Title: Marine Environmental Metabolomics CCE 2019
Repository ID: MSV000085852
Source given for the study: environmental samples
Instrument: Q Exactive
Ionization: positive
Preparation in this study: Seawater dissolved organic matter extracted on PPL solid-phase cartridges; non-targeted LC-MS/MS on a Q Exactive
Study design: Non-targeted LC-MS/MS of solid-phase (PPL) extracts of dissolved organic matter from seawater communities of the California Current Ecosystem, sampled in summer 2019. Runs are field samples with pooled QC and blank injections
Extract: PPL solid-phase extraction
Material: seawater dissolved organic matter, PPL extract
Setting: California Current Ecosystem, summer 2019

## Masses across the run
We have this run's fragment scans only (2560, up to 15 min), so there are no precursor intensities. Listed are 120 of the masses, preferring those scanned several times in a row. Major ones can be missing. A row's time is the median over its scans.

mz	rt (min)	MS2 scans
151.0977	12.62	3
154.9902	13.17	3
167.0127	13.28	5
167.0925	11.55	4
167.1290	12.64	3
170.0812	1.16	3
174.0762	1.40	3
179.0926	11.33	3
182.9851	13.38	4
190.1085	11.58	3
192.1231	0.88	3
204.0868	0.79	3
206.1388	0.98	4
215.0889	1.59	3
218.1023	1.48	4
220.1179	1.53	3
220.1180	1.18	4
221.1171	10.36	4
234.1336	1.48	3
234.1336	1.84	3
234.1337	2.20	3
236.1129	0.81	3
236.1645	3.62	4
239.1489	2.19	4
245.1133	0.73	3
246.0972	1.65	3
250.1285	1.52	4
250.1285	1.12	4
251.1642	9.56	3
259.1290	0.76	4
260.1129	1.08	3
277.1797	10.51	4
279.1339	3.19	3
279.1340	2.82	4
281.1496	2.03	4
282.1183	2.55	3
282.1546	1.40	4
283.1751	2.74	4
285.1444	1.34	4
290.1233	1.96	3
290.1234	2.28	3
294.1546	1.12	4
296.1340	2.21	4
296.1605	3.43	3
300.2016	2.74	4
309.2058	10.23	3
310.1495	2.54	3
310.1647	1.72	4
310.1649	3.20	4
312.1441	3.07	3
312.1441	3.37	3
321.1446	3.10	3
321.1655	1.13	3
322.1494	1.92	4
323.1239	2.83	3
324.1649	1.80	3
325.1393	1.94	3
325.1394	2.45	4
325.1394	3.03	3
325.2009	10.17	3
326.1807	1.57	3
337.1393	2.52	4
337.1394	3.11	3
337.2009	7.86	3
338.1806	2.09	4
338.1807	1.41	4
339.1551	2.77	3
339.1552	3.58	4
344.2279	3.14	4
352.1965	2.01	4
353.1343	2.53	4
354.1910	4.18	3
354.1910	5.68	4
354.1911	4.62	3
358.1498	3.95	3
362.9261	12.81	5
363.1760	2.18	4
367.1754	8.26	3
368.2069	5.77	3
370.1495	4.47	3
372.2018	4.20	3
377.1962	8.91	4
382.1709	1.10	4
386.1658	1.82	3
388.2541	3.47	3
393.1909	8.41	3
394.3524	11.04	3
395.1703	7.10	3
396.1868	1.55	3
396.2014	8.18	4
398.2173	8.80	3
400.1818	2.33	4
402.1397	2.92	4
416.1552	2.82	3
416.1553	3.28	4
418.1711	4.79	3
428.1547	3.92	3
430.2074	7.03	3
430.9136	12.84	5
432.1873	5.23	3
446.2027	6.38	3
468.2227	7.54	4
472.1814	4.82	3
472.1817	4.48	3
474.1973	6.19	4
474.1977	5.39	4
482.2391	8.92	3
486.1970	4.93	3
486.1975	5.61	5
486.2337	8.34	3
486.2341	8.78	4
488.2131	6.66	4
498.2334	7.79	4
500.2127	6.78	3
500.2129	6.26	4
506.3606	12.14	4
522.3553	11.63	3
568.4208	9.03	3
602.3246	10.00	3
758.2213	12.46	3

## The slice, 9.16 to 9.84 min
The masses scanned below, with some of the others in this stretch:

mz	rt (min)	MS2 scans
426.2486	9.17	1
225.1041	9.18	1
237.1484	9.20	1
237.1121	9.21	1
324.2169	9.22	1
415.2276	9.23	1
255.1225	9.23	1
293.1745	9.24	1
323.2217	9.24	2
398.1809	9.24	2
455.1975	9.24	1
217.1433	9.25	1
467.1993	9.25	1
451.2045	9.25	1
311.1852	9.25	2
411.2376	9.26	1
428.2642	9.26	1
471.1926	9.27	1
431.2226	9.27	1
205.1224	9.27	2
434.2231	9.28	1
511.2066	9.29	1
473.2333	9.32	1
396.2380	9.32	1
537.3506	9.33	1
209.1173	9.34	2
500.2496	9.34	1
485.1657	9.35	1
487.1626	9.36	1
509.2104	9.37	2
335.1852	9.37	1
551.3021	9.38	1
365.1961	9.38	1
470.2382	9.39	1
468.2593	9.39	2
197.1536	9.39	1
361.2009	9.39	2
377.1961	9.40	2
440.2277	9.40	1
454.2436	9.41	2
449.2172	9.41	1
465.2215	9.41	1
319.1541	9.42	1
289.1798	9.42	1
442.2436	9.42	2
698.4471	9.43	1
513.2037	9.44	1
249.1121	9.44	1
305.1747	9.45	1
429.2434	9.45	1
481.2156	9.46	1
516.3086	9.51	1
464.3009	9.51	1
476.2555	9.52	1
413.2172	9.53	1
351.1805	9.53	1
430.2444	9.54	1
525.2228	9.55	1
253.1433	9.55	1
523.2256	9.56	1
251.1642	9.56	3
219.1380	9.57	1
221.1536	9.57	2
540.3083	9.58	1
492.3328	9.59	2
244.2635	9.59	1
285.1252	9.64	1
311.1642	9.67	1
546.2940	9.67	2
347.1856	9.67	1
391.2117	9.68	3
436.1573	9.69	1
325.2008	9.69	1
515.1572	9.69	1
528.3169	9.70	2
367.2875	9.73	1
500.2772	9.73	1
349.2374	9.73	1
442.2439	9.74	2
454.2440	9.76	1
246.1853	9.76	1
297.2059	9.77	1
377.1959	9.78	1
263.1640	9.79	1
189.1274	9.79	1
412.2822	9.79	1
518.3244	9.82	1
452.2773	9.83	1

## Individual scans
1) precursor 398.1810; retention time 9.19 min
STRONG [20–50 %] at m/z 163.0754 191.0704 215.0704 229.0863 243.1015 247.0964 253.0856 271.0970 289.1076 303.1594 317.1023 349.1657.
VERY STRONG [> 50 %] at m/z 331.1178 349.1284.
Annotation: Tentatively COC(=O)C1C(=O)CC(C)(O)C(C(=O)OC)C1c1ccc(OC)c(OC)c1 or a related isomer (C19H24O8, [M+NH4]+).
Annotated peaks: 349.1284: C18H21O7+ | 331.1178: C18H19O6+ | 317.1023: C17H17O6+ | 303.1594: C18H23O4+ (loss of CH5NO4) | 289.1076: C16H17O5+ | 271.0970: C16H15O4+ | 253.0856: C16H13O3+ | 247.0964: C14H15O4+ | 215.0704: C13H11O3+ | 191.0704: C11H11O3+ | 163.0754: C10H11O2+
Chance of each structure for C19H24O8 [M+NH4]+: COC(=O)C1C(=O)CC(C)(O)C(C(=O)OC)C1c1ccc(OC)c(OC)c1, p=0.22 | CCOc1cc(C2C(C(=O)OC)C(=O)CC(C)(O)C2C(=O)OC)ccc1O, p=0.04 | something else, p=0.74

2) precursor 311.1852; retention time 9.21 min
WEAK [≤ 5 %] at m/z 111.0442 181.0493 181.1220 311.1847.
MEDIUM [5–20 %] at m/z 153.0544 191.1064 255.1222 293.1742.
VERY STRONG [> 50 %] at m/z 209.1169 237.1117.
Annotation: Likely formula C17H26O5 ([M+H]+, ion C17H27O5+).
Annotated peaks: 311.1847: precursor | 209.1169: C12H17O3+ | 191.1064: C12H15O2+ | 181.0493: C9H9O4+ | 153.0544: C8H9O3+ | 111.0442: C6H7O2+

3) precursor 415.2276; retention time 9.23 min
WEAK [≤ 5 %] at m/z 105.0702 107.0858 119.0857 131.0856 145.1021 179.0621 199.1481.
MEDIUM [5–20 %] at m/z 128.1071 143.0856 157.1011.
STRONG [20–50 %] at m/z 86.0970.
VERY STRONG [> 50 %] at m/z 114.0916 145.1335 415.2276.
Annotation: Small ions: 157.1011 C12H13+, 143.0856 C11H11+, 128.1071 C7H14NO+, 114.0916 C6H12NO+, 86.0970 C5H12N+. Commonly read as 86.0970 (leucine or isoleucine immonium), though other structures fit. No formula scored well. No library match.

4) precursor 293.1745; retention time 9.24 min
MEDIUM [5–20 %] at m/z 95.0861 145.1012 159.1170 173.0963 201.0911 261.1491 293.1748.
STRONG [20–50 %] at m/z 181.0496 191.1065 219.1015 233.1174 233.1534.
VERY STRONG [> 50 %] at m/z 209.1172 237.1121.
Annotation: Comes out with scan 2, and the two masses fit one molecule, C17H26O5, as [M+H]+ there and [M+H-H2O]+ here. The ion is then C17H25O4+.
Annotated peaks: 293.1748: precursor | 261.1491: C16H21O3+ (loss of CH4O) | 237.1121: C13H17O4+ (loss of C4H8) | 233.1534: C15H21O2+ (loss of C2H4O2) | 233.1174: C14H17O3+ (loss of C3H8O) | 219.1015: C13H15O3+ (loss of C4H10O) | 209.1172: C12H17O3+ (loss of C5H8O) | 191.1065: C12H15O2+ | 181.0496: C9H9O4+ | 173.0963: C12H13O+ | 159.1170: C12H15+ | 145.1012: C11H13+ | 95.0861: C7H11+

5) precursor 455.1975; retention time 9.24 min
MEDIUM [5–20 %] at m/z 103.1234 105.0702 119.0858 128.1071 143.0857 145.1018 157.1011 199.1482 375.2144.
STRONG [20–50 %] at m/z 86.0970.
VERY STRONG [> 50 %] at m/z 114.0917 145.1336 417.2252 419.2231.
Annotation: Losses from the precursor: HCl to 419.2231. Small ions: 157.1011 C12H13+, 145.1018 C11H13+, 143.0857 C11H11+, 128.1071 C7H14NO+, 119.0858 C9H11+, 114.0917 C6H12NO+, 105.0702 C8H9+, 103.1234 C5H15N2+, 86.0970 C5H12N+. Commonly read as 86.0970 (leucine or isoleucine immonium), though other structures fit. No formula scored well. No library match.

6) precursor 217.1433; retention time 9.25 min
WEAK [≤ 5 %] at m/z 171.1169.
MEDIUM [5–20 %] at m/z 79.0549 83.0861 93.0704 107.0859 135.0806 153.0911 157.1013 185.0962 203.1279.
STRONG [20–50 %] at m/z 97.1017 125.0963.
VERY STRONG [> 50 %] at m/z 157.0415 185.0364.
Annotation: Composition C11H21O4+; not identified further. Much of the strong signal is not assigned to this ion.

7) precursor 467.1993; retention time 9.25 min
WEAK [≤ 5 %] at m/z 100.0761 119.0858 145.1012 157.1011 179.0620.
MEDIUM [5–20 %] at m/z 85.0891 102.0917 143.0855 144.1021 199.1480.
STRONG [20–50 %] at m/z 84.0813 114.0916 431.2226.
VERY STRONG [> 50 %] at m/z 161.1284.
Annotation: Losses from the precursor: HCl to 431.2226. Small ions: 144.1021 C7H14NO2+, 143.0855 C11H11+, 114.0916 C6H12NO+, 102.0917 C5H12NO+, 84.0813 C5H10N+. Commonly read as 84.0813 (lysine or pipecolate immonium), though other structures fit. No formula scored well. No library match.

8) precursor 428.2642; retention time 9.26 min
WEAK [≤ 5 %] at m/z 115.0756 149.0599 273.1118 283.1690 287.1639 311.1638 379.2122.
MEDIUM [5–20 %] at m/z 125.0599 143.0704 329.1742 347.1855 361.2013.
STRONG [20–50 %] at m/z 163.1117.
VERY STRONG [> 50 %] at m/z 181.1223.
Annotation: Likely formula C22H34O7 ([M+NH4]+, ion C22H38NO7+).
Annotated peaks: 379.2122: C21H31O6+ | 361.2013: C21H29O5+ | 347.1855: C20H27O5+ | 181.1223: C11H17O2+ | 163.1117: C11H15O+ | 143.0704: C7H11O3+ | 125.0599: C7H9O2+

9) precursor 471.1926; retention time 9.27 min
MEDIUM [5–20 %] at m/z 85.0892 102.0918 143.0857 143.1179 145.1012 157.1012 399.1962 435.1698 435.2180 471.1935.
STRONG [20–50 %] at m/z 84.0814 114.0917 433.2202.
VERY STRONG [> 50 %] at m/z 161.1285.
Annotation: Losses from the precursor: HCl to 435.2180. Small ions: 157.1012 C12H13+, 145.1012 C11H13+, 143.0857 C11H11+, 114.0917 C6H12NO+, 102.0918 C5H12NO+, 84.0814 C5H10N+. Commonly read as 84.0814 (lysine or pipecolate immonium), though other structures fit. No formula scored well. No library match.

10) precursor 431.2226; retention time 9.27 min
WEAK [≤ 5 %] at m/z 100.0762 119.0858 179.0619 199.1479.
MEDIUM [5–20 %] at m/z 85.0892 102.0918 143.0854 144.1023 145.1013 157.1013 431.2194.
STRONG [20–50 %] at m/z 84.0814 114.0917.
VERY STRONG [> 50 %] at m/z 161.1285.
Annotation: Small ions: 157.1013 C12H13+, 145.1013 C11H13+, 144.1023 C7H14NO2+, 143.0854 C11H11+, 114.0917 C6H12NO+, 102.0918 C5H12NO+, 84.0814 C5H10N+. Commonly read as 84.0814 (lysine or pipecolate immonium), though other structures fit. No formula scored well. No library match.

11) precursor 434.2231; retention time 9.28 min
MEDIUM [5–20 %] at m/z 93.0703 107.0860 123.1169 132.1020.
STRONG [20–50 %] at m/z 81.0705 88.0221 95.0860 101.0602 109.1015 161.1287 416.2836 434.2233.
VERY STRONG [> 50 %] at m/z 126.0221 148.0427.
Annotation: Small ions: 161.1287 C7H17N2O2+, 123.1169 C9H15+, 109.1015 C8H13+, 107.0860 C8H11+, 101.0602 C5H9O2+, 95.0860 C7H11+, 93.0703 C7H9+, 81.0705 C6H9+. No formula scored well. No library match.

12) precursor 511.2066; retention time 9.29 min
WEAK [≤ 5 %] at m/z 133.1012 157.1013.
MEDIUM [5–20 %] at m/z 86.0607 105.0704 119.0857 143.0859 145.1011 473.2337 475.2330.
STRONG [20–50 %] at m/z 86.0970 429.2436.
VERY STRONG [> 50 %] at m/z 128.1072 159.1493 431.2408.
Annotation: Losses from the precursor: HPO3 to 431.2408. Small ions: 145.1011 C11H13+, 143.0859 C11H11+, 128.1072 C7H14NO+, 119.0857 C9H11+, 105.0704 C8H9+, 86.0970 C5H12N+, 86.0607 C4H8NO+. Commonly read as 86.0970 (leucine or isoleucine immonium), though other structures fit. No formula scored well. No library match.

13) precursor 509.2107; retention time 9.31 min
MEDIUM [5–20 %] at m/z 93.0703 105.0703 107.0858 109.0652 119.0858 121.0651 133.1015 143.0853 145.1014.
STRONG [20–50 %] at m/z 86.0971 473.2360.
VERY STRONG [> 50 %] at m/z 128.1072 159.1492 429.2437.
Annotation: Losses from the precursor: HCl to 473.2360. Small ions: 145.1014 C11H13+, 143.0853 C11H11+, 133.1015 C10H13+, 128.1072 C7H14NO+, 121.0651 C8H9O+, 119.0858 C9H11+, 109.0652 C7H9O+, 107.0858 C8H11+, 105.0703 C8H9+, 93.0703 C7H9+, 86.0971 C5H12N+. Commonly read as 86.0971 (leucine or isoleucine immonium), though other structures fit. No formula scored well. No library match.

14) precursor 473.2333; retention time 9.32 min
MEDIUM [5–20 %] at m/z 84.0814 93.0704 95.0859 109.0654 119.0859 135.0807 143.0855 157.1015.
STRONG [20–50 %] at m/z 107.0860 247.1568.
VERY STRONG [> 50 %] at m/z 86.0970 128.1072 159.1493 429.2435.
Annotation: Losses from the precursor: CO2 to 429.2435. Small ions: 157.1015 C12H13+, 143.0855 C11H11+, 135.0807 C9H11O+, 128.1072 C7H14NO+, 119.0859 C9H11+, 109.0654 C7H9O+, 107.0860 C8H11+, 95.0859 C7H11+, 93.0704 C7H9+, 86.0970 C5H12N+, 84.0814 C5H10N+. Commonly read as 86.0970 (leucine or isoleucine immonium), 84.0814 (lysine or pipecolate immonium), though other structures fit. No formula scored well. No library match.

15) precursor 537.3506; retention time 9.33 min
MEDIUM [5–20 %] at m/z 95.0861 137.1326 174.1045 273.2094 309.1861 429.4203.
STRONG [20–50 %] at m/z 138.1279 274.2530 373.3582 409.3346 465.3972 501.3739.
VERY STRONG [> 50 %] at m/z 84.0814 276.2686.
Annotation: Losses from the precursor: HCl to 501.3739. Small ions: 138.1279 C9H16N+, 137.1326 C10H17+, 95.0861 C7H11+, 84.0814 C5H10N+. Commonly read as 84.0814 (lysine or pipecolate immonium), though other structures fit. No formula scored well. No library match.

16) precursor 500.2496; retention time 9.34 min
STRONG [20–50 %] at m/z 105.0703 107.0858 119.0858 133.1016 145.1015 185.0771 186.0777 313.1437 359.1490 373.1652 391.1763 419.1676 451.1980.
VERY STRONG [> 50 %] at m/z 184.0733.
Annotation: Small ions: 145.1015 C11H13+, 133.1016 C10H13+, 119.0858 C9H11+, 107.0858 C8H11+, 105.0703 C8H9+. No formula scored well. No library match.

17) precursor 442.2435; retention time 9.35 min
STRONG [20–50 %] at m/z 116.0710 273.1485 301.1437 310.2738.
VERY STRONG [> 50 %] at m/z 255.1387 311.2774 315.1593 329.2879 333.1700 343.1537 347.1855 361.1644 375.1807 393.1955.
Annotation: Composition C22H36NO8+; not identified further.
Annotated peaks: 375.1807: C21H27O6+ | 361.1644: C20H25O6+ | 347.1855: C20H27O5+ | 343.1537: C20H23O5+ | 333.1700: C19H25O5+ | 315.1593: C19H23O4+ | 310.2738: C19H36NO2+

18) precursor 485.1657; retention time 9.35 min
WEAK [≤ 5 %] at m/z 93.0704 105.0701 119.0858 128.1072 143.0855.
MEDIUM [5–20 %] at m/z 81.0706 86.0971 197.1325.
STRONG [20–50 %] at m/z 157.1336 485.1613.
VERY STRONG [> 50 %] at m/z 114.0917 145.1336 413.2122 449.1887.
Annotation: Small ions: 114.0917 C6H12NO+, 86.0971 C5H12N+, 81.0706 C6H9+. Commonly read as 86.0971 (leucine or isoleucine immonium), though other structures fit. No formula scored well. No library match.

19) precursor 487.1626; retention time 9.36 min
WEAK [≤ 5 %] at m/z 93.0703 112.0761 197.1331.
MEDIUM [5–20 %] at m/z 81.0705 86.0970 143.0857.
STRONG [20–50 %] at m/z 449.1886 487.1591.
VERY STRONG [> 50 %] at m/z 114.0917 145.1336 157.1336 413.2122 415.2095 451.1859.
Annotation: Losses from the precursor: HCl to 451.1859. Small ions: 143.0857 C11H11+, 114.0917 C6H12NO+, 86.0970 C5H12N+, 81.0705 C6H9+. Commonly read as 86.0970 (leucine or isoleucine immonium), though other structures fit. No formula scored well. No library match.

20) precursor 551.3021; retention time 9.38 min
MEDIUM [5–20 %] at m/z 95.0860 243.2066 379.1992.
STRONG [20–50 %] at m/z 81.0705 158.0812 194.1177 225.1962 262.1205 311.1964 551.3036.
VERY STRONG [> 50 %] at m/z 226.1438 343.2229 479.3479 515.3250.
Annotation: Small ions: 95.0860 C7H11+, 81.0705 C6H9+. No formula scored well. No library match.

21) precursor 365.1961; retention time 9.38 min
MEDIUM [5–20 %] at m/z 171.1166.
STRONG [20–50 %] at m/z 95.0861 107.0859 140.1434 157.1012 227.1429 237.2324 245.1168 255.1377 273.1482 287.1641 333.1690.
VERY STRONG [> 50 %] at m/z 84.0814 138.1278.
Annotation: Small ions: 171.1166 C13H15+, 157.1012 C12H13+, 140.1434 C9H18N+, 138.1278 C9H16N+, 107.0859 C8H11+, 95.0861 C7H11+, 84.0814 C5H10N+. Commonly read as 84.0814 (lysine or pipecolate immonium), though other structures fit. No formula scored well. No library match.

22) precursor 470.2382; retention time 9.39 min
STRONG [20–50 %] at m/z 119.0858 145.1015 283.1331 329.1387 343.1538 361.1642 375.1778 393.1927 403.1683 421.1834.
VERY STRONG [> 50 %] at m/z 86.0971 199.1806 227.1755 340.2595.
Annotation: Tentative composition C23H36NO9+.
Annotated peaks: 393.1927: C21H29O7+ (loss of C2H7NO2) | 361.1642: C20H25O6+ | 343.1538: C20H23O5+ | 145.1015: C11H13+ | 119.0858: C9H11+

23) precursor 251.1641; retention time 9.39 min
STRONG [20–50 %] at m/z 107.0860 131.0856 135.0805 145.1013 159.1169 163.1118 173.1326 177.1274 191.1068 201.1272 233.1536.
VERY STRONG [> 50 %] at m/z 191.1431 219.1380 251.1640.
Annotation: Losses from the precursor: H2O to 233.1536, CH4O to 219.1380, C2H4O2 to 191.1431. Small ions: 173.1326 C13H17+, 159.1169 C12H15+, 145.1013 C11H13+, 131.0856 C10H11+, 107.0860 C8H11+. No formula scored well. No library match.

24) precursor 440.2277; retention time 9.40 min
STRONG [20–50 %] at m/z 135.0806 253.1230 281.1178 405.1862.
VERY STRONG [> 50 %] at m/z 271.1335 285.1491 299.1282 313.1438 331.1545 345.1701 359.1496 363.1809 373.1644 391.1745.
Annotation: Likely formula C22H30O8 ([M+NH4]+, ion C22H34NO8+).
Annotated peaks: 373.1644: C21H25O6+ | 363.1809: C20H27O6+ (loss of C2H7NO2) | 359.1496: C20H23O6+ | 345.1701: C20H25O5+ | 331.1545: C19H23O5+ | 313.1438: C19H21O4+ | 135.0806: C9H11O+

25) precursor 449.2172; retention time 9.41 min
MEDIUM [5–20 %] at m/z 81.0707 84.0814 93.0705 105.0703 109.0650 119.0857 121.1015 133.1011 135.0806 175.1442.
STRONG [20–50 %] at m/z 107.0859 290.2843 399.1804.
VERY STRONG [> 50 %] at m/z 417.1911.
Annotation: Losses from the precursor: CH4O to 417.1911. Small ions: 135.0806 C9H11O+, 133.1011 C10H13+, 121.1015 C9H13+, 119.0857 C9H11+, 109.0650 C7H9O+, 107.0859 C8H11+, 105.0703 C8H9+, 93.0705 C7H9+, 84.0814 C5H10N+, 81.0707 C6H9+. Commonly read as 84.0814 (lysine or pipecolate immonium), though other structures fit. No formula scored well. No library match.

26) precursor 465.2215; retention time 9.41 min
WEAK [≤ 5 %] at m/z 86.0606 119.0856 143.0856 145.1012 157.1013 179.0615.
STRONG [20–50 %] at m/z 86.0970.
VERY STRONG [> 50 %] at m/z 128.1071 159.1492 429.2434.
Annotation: Small ions: 128.1071 C7H14NO+, 86.0970 C5H12N+. Commonly read as 86.0970 (leucine or isoleucine immonium), though other structures fit. No formula scored well. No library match.

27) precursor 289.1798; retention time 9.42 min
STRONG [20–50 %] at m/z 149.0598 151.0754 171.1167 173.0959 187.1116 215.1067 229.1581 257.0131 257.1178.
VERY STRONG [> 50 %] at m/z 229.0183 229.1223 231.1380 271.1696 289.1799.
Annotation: Composition C18H25O3+; not identified further.
Annotated peaks: 289.1799: precursor | 271.1696: C18H23O2+ (loss of H2O) | 231.1380: C15H19O2+ (loss of C3H6O) | 229.1223: C15H17O2+ (loss of C3H8O) | 215.1067: C14H15O2+ (loss of C4H10O) | 187.1116: C13H15O+ | 173.0959: C12H13O+ | 171.1167: C13H15+ | 151.0754: C9H11O2+ | 149.0598: C9H9O2+

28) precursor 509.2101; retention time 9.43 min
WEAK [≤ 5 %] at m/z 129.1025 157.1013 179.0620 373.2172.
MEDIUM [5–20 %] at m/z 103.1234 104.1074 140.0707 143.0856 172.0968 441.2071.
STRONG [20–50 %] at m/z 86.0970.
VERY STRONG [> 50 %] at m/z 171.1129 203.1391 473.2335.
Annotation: Losses from the precursor: HCl to 473.2335. Small ions: 143.0856 C11H11+, 104.1074 C5H14NO+, 103.1234 C5H15N2+, 86.0970 C5H12N+. Commonly read as 86.0970 (leucine or isoleucine immonium), though other structures fit. No formula scored well. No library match.

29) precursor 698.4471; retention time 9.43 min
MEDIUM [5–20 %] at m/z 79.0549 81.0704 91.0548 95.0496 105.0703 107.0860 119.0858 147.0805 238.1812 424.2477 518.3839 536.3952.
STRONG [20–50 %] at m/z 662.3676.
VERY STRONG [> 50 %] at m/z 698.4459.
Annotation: Tentative composition C37H64NO11+. This scan alone may not settle the call.
Annotated peaks: 698.4459: precursor | 536.3952: C31H54NO6+ | 518.3839: C31H52NO5+ | 424.2477: C23H36O7+• | 238.1812: C14H24NO2+ | 147.0805: C10H11O+ | 119.0858: C9H11+ | 107.0860: C8H11+ | 105.0703: C8H9+ | 95.0496: C6H7O+ | 91.0548: C7H7+ | 81.0704: C6H9+ | 79.0549: C6H7+

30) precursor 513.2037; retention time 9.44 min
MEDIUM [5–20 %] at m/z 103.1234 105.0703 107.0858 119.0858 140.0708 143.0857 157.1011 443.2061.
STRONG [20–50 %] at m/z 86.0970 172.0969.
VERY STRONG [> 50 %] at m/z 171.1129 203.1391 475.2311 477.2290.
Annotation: Losses from the precursor: HCl to 477.2290. Small ions: 157.1011 C12H13+, 143.0857 C11H11+, 140.0708 C7H10NO2+, 119.0858 C9H11+, 107.0858 C8H11+, 105.0703 C8H9+, 103.1234 C5H15N2+, 86.0970 C5H12N+. Commonly read as 86.0970 (leucine or isoleucine immonium), though other structures fit. No formula scored well. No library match.

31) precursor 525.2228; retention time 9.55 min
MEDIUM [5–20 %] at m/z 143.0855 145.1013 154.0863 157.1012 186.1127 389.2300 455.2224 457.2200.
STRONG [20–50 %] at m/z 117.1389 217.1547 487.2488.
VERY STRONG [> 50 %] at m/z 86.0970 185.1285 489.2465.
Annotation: Losses from the precursor: HCl to 489.2465. Small ions: 157.1012 C12H13+, 145.1013 C11H13+, 143.0855 C11H11+, 117.1389 C6H17N2+, 86.0970 C5H12N+. Commonly read as 86.0970 (leucine or isoleucine immonium), though other structures fit. No formula scored well. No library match.

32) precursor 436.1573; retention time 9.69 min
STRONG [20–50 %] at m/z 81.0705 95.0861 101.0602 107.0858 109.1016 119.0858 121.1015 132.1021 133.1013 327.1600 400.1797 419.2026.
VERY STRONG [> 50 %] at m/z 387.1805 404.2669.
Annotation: Small ions: 133.1013 C10H13+, 132.1021 C6H14NO2+, 121.1015 C9H13+, 119.0858 C9H11+, 109.1016 C8H13+, 107.0858 C8H11+, 101.0602 C5H9O2+, 95.0861 C7H11+, 81.0705 C6H9+. No formula scored well. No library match.

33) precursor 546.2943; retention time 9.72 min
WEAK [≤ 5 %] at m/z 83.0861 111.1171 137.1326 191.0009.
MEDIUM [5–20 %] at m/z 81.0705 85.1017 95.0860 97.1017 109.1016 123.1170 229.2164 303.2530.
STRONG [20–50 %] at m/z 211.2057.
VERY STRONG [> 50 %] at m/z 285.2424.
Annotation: Tentatively the lipid SQMG 14:0 (C23H44O11S, [M+NH4]+).
Annotated peaks: 303.2530: C17H35O4+ | 285.2424: C17H33O3+ | 229.2164: C14H29O2+ | 211.2057: C14H27O+ | 123.1170: C9H15+ | 111.1171: C8H15+ | 109.1016: C8H13+ | 97.1017: C7H13+ | 95.0860: C7H11+ | 85.1017: C6H13+ | 81.0705: C6H9+

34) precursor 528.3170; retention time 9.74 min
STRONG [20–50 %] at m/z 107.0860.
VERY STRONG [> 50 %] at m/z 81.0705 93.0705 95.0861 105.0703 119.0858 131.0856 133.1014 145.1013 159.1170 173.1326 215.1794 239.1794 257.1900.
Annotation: Tentative composition C27H46NO9+.
Annotated peaks: 257.1900: C18H25O+ | 239.1794: C18H23+ | 215.1794: C16H23+ | 173.1326: C13H17+ | 159.1170: C12H15+ | 145.1013: C11H13+ | 133.1014: C10H13+ | 131.0856: C10H11+ | 119.0858: C9H11+ | 107.0860: C8H11+ | 105.0703: C8H9+ | 95.0861: C7H11+ | 93.0705: C7H9+ | 81.0705: C6H9+

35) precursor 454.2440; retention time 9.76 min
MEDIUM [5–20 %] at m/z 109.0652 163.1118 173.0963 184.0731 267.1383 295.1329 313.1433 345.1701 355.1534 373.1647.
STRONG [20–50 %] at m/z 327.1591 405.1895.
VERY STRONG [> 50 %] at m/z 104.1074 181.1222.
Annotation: Tentative composition C23H36NO8+.
Annotated peaks: 373.1647: C21H25O6+ | 345.1701: C20H25O5+ | 327.1591: C20H23O4+ | 181.1222: C11H17O2+ | 173.0963: C12H13O+ | 163.1118: C11H15O+ | 109.0652: C7H9O+

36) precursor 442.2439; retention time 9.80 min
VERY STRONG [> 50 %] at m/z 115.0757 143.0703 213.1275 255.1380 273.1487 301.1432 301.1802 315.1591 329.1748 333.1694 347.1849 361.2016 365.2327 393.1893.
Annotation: Likely formula C22H32O8 ([M+NH4]+, ion C22H36NO8+). This scan alone may not settle the call.
Annotated peaks: 365.2327: C21H33O5+ (loss of CH3NO3) | 361.2016: C21H29O5+ | 347.1849: C20H27O5+ | 333.1694: C19H25O5+ | 329.1748: C20H25O4+ | 315.1591: C19H23O4+ | 301.1802: C19H25O3+ | 213.1275: C15H17O+ | 143.0703: C7H11O3+ | 115.0757: C6H11O2+

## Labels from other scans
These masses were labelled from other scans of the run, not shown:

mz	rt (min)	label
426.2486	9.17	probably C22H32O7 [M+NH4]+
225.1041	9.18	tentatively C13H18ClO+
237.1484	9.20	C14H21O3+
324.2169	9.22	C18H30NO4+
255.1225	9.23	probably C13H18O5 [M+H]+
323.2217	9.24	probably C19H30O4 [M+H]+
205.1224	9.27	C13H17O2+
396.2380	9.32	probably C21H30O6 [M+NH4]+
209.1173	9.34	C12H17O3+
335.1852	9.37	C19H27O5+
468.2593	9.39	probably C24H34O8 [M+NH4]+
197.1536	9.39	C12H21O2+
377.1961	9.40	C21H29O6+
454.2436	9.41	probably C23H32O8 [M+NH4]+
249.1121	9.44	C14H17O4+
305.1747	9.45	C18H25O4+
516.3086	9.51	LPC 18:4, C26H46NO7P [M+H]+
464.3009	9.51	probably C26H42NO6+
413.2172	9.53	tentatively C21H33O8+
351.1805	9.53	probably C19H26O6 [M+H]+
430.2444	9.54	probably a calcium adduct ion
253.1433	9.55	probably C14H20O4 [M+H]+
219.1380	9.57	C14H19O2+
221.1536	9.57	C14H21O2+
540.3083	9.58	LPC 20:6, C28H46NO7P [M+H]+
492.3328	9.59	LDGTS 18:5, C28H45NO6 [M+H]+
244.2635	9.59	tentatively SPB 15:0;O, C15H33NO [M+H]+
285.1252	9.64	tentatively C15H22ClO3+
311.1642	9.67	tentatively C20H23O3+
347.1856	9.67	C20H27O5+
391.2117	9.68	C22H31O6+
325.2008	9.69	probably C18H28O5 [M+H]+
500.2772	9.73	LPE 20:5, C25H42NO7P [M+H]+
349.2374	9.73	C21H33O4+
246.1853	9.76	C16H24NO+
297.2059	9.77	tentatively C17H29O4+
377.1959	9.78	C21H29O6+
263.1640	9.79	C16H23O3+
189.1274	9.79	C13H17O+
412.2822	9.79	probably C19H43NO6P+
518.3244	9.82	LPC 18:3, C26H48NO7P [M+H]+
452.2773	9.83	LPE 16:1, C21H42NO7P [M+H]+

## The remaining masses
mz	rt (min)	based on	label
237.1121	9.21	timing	probably [M+H-H2O]+ of the molecule that gives 255.1225 (C13H18O5)
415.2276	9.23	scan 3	unknown
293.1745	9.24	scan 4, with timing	probably [M+H-H2O]+ of the molecule that gives 311.1852 (C17H26O5)
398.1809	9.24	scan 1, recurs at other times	tentatively COC(=O)C1C(=O)CC(C)(O)C(C(=O)OC)C1c1ccc(OC)c(OC)c1 or an isomer, C19H24O8 [M+NH4]+ (perhaps background, or a peak's tail)
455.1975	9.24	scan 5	unknown
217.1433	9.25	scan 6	probably C11H21O4+ (the spectrum may be mixed)
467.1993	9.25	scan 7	unknown
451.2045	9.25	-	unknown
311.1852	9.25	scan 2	probably C17H26O5 [M+H]+
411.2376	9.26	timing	probably [M+H]+ of the molecule that gives 428.2642 (C22H34O7)
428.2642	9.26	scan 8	probably C22H34O7 [M+NH4]+
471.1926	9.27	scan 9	unknown
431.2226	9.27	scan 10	unknown
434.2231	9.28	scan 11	unknown
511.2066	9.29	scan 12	unknown
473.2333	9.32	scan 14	unknown
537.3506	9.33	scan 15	unknown
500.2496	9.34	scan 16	unknown
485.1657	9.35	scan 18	unknown
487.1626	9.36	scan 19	unknown
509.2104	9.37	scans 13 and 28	unknown
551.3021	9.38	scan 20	unknown
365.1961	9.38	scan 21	unknown
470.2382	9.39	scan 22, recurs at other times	tentatively C23H36NO9+ (perhaps background, or a peak's tail)
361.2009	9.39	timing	probably [M+H-H2O]+ of the molecule that gives 396.2380 (C21H30O6)
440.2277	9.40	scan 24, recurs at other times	probably C22H30O8 [M+NH4]+ (perhaps background, or a peak's tail)
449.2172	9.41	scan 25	unknown
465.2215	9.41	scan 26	unknown
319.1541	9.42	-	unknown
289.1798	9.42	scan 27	C18H25O3+
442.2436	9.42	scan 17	C22H36NO8+
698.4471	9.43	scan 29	tentatively C37H64NO11+
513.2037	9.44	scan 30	unknown
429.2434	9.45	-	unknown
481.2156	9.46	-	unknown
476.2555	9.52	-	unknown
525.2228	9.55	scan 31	unknown
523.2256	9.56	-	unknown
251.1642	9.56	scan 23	unknown
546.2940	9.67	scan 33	tentatively SQMG 14:0, C23H44O11S [M+NH4]+
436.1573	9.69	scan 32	unknown
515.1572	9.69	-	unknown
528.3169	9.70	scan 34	tentatively C27H46NO9+
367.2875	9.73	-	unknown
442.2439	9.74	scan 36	probably C22H32O8 [M+NH4]+
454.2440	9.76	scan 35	tentatively C23H36NO8+

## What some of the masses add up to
- At 9.23 min, 2 masses probably come from one molecule, C13H18O5: 255.1225 [M+H]+ and 237.1121 [M+H-H2O]+.
- At 9.25 min, 2 masses probably come from one molecule, C17H26O5: 311.1852 [M+H]+ and 293.1745 [M+H-H2O]+.
- At 9.26 min, 2 masses probably come from one molecule, C22H34O7: 428.2642 [M+NH4]+ and 411.2376 [M+H]+.
- At 9.32 min, 2 masses probably come from one molecule, C21H30O6: 396.2380 [M+NH4]+ and 361.2009 [M+H-H2O]+.